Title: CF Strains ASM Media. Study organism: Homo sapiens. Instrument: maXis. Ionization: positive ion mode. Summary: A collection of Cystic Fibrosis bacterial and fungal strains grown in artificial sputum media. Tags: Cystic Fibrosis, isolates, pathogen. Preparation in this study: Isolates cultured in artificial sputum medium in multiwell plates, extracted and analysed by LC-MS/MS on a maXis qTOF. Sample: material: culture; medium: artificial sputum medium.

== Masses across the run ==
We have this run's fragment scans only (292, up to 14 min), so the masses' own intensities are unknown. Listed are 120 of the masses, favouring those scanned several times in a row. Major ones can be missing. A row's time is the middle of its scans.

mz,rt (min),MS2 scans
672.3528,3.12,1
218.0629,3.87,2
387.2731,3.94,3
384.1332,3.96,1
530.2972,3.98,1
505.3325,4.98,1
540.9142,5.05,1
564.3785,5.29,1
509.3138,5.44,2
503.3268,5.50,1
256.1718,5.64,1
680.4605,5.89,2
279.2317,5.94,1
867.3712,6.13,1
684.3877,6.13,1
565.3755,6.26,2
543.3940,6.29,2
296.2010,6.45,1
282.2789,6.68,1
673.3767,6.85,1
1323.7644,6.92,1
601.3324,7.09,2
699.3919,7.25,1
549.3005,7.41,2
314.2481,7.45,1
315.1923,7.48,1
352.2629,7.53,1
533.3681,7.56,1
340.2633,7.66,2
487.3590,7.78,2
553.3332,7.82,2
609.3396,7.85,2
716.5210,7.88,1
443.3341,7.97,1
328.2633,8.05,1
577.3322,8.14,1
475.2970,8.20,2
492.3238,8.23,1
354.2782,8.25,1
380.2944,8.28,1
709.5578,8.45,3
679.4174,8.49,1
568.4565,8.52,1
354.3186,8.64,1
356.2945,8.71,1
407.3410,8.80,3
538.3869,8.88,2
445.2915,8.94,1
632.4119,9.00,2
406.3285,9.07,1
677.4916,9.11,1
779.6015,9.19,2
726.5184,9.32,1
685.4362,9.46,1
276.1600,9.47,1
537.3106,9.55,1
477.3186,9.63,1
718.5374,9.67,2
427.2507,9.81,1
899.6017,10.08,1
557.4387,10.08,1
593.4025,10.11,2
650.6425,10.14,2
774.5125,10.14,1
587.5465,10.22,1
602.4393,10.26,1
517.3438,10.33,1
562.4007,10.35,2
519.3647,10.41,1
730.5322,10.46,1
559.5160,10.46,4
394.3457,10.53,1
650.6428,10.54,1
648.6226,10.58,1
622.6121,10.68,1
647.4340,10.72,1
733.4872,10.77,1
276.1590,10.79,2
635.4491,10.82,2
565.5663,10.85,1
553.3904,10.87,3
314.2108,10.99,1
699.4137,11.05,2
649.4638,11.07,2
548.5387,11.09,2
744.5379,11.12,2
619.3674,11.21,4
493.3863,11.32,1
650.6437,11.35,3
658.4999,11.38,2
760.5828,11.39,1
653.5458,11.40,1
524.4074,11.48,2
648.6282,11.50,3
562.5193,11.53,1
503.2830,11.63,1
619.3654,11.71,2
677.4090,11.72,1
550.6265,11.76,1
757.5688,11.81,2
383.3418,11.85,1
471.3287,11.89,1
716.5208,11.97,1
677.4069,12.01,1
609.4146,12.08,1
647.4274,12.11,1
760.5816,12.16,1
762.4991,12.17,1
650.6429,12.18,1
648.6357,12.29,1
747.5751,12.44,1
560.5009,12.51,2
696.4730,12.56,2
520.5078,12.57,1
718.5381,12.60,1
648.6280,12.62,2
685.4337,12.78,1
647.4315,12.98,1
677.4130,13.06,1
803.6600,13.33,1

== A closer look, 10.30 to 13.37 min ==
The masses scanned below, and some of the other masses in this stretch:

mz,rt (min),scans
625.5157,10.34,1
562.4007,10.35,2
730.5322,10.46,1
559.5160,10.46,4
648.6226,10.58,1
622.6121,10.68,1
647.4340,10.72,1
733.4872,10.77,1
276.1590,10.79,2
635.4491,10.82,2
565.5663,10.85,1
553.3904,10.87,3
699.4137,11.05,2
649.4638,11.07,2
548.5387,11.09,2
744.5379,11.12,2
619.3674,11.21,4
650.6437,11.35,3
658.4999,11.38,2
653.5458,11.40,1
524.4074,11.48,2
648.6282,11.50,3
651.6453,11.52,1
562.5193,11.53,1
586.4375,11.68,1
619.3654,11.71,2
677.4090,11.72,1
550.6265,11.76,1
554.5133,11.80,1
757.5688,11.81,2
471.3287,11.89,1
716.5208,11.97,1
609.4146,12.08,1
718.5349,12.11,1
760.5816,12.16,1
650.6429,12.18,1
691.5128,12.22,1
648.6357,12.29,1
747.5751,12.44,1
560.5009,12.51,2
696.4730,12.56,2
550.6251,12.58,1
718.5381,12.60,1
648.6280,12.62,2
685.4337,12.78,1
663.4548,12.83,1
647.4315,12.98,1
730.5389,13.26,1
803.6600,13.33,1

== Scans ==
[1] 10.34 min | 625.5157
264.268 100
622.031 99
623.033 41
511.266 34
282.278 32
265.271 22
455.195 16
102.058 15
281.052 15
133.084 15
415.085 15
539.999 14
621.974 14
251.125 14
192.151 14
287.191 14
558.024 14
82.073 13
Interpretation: Tentative composition C36H69N2O6+. Some main peaks are unassigned, so the spectrum may be mixed.

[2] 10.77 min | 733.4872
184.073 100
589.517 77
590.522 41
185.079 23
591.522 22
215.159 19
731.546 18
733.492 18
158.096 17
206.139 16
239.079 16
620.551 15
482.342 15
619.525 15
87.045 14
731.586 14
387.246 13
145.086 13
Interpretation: By mass alone: 158.096 C11H12N+, 87.045 C4H7O2+.

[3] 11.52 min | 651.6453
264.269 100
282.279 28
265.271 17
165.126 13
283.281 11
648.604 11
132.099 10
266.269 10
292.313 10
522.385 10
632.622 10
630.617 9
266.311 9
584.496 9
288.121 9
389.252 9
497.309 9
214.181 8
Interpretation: Tentative composition C42H84NO3+. The selected precursor is its M+1 isotope peak.

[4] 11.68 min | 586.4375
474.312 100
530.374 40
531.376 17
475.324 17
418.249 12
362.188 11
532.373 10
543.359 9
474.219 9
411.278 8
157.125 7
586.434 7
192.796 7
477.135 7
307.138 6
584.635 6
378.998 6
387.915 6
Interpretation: Tentative composition C38H56N3O2+. This scan alone may not settle the call.
Peaks: 586.434 precursor | 530.374 C34H48N3O2+ | 474.312 C30H40N3O2+ | 418.249 C26H32N3O2+ | 411.278 C29H35N2+ | 362.188 C22H24N3O2+

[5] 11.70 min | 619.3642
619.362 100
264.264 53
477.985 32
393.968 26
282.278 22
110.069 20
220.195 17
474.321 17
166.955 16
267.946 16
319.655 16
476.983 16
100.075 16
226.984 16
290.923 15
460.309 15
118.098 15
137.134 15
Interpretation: By mass alone: 137.134 C10H17+, 118.098 C4H12N3O+.

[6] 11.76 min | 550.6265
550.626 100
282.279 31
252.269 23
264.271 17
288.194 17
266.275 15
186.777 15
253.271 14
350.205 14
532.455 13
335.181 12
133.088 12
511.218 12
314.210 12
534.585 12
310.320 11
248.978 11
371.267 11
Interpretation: Tentative composition C38H80N+. This scan alone may not settle the call. Some main peaks are unassigned, so the spectrum may be mixed.

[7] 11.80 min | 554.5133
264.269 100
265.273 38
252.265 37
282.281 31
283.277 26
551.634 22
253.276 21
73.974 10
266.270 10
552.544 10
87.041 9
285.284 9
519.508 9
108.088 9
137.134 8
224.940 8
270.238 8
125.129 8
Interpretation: Likely the lipid Cer 34:1;O3 (C34H67NO4, [M+H]+).
Peaks: 282.281 C18H36NO+ | 264.269 C18H34N+

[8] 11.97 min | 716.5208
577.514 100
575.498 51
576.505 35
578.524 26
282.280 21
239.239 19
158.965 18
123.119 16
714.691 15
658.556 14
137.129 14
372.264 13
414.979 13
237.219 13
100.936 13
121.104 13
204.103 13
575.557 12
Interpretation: Tentative composition C39H75NO8P+. Class: Glycerophospholipids.
Peaks: 372.264 C20H39NO3P+ | 282.280 C18H36NO+ | 239.239 C16H31O+ | 204.103 C12H14NO2+

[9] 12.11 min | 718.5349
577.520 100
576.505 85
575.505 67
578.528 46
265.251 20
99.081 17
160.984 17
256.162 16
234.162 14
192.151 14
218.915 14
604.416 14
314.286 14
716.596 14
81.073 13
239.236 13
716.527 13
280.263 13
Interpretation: Tentative composition C39H77NO8P+. Class: Glycerophospholipids.
Peaks: 578.528 C33H73NO4P+ | 577.520 C37H69O4+ | 575.505 C37H67O4+ | 314.286 C22H36N+ | 280.263 C18H34NO+ | 265.251 C18H33O+ | 239.236 C16H31O+ | 160.984 CH6O7P+ | 99.081 C6H11O+

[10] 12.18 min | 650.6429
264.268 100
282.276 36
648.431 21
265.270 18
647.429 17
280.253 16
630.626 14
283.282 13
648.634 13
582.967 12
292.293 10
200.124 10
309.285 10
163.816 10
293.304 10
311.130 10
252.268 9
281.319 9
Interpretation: Likely the lipid Cer 42:1;O2 (C42H83NO3, [M+H]+). Some main peaks are unassigned, so the spectrum may be mixed.

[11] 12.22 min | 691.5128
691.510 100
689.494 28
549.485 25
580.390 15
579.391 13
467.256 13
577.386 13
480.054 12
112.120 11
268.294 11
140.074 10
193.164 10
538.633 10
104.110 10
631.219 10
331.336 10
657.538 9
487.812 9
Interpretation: Tentative formulas, best first: C36H71N2O10+ 0.21.

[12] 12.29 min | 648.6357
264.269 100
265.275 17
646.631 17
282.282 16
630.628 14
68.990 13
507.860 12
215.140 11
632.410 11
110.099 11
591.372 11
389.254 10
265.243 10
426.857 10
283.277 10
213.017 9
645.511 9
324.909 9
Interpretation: Tentative formulas, best first: C41H82N3O2+ 0.19. Neutral losses: H2O to 630.628.

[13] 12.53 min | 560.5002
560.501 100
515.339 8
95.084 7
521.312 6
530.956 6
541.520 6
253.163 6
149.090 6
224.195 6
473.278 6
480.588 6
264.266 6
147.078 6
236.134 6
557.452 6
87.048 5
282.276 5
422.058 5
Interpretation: Ion formula C34H67NNaO3+; adduct and structure open. This ion alone may not settle the call.

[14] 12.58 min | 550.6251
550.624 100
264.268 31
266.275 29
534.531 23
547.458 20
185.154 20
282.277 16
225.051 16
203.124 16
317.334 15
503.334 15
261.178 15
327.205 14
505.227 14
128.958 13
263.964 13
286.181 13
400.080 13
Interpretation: Tentative composition C38H80N+. This scan alone may not settle the call. Some main peaks are unassigned, so the spectrum may be mixed.

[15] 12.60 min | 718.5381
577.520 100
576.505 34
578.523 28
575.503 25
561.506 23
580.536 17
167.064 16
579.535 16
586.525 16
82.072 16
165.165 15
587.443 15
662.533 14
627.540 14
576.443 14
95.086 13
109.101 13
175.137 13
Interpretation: Tentative composition C39H77NO8P+. Class: Glycerophospholipids.
Peaks: 587.443 C33H64O6P+ | 579.535 C37H71O4+ | 577.520 C37H69O4+ | 575.503 C37H67O4+ | 165.165 C12H21+ | 109.101 C8H13+ | 95.086 C7H11+

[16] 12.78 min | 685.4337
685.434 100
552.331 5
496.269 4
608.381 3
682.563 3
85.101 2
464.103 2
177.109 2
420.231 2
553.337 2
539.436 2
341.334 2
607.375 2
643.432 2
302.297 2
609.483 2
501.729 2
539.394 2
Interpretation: Ion formula C42H63NaO4P+; adduct and structure open. This ion alone may not settle the call.

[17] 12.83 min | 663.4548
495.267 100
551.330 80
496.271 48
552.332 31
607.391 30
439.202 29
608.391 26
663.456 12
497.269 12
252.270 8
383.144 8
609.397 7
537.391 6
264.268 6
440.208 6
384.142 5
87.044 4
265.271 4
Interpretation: C42H63O4P, [M+H]+: Tris(2,4-di-tert-butylphenyl)phosphate or an isomer (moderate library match). CC(C)(C)c1ccc(OP(=O)(Oc2ccc(C(C)(C)C)cc2C(C)(C)C)Oc2ccc(C(C)(C)C)cc2C(C)(C)C)c(C(C)(C)C)c1. Compound class: Organic acids and derivatives > Organic phosphoric acids and derivatives.
Peaks: 663.456 precursor | 607.391 C38H56O4P+ | 551.330 C34H48O4P+ | 495.267 C30H40O4P+ | 439.202 C26H32O4P+ | 383.144 C22H24O4P+

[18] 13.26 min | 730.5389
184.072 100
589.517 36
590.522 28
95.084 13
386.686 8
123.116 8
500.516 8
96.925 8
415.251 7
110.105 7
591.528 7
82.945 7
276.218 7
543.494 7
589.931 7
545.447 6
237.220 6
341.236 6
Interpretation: Tentative composition C40H77NO8P+. Class: Glycerophospholipids.
Peaks: 590.522 C34H73NO4P+ | 589.517 C38H69O4+ | 500.516 C35H66N+ | 276.218 C14H30NO4+ | 237.220 C16H29O+ | 184.072 C5H15NO4P+ | 123.116 C9H15+

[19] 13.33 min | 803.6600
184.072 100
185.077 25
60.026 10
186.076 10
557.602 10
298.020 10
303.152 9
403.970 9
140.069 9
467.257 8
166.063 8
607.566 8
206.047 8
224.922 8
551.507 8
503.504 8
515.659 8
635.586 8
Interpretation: Tentative composition C45H92N2O7P+. This scan alone may not settle the call.
Peaks: 557.602 C40H77+ | 184.072 C5H15NO4P+ | 166.063 C5H13NO3P+

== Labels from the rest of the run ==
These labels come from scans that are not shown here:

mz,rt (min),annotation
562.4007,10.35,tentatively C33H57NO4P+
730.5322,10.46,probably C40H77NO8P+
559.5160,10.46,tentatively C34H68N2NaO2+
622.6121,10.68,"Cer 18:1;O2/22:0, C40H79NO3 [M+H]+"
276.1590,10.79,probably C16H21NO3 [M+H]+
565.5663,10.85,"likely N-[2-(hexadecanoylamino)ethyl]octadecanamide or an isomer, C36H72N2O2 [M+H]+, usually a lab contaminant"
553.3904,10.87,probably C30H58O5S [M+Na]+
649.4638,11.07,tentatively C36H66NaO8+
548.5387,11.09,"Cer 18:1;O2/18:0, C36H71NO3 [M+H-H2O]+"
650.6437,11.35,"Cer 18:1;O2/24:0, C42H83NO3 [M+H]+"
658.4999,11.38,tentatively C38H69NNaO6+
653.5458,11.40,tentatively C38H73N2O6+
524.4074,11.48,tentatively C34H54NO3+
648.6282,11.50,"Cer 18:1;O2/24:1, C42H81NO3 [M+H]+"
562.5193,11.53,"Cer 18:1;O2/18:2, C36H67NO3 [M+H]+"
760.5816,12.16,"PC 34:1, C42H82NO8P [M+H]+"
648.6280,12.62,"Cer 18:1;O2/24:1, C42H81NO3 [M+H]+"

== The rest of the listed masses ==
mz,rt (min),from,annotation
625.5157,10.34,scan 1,tentatively C36H69N2O6+ (the spectrum may be mixed)
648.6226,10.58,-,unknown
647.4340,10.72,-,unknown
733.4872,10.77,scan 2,unknown
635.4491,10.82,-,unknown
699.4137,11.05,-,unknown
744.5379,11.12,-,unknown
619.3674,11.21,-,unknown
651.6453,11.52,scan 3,perhaps an isotope peak of C42H84NO3+
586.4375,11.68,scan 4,tentatively C38H56N3O2+
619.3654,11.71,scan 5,unknown
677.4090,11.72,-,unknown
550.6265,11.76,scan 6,tentatively C38H80N+ (the spectrum may be mixed)
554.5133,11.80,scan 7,"likely Cer 34:1;O3, C34H67NO4 [M+H]+"
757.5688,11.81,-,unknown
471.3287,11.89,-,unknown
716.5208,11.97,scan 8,tentatively C39H75NO8P+
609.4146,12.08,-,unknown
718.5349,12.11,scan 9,tentatively C39H77NO8P+
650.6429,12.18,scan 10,"likely Cer 42:1;O2, C42H83NO3 [M+H]+ (the spectrum may be mixed)"
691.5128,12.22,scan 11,unknown
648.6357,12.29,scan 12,unknown
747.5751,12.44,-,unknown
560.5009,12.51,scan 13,probably C34H67NNaO3+
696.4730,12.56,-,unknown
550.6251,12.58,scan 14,tentatively C38H80N+ (the spectrum may be mixed)
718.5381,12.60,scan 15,tentatively C39H77NO8P+
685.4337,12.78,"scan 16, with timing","probably [M+Na]+ of the molecule that gives 663.4548 (tentatively Tris(2,4-di-tert-butylphenyl)phosphate or an isomer), usually a lab contaminant"
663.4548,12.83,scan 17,"tentatively Tris(2,4-di-tert-butylphenyl)phosphate or an isomer, C42H63O4P [M+H]+, usually a lab contaminant"
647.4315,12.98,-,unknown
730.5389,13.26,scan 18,tentatively C40H77NO8P+
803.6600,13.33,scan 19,tentatively C45H92N2O7P+

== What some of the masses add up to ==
- At 12.83 min, 2 masses probably come from one molecule, tentatively Tris(2,4-di-tert-butylphenyl)phosphate or an isomer (C42H63O4P), usually a lab contaminant: 663.4548 [M+H]+ and 685.4337 [M+Na]+.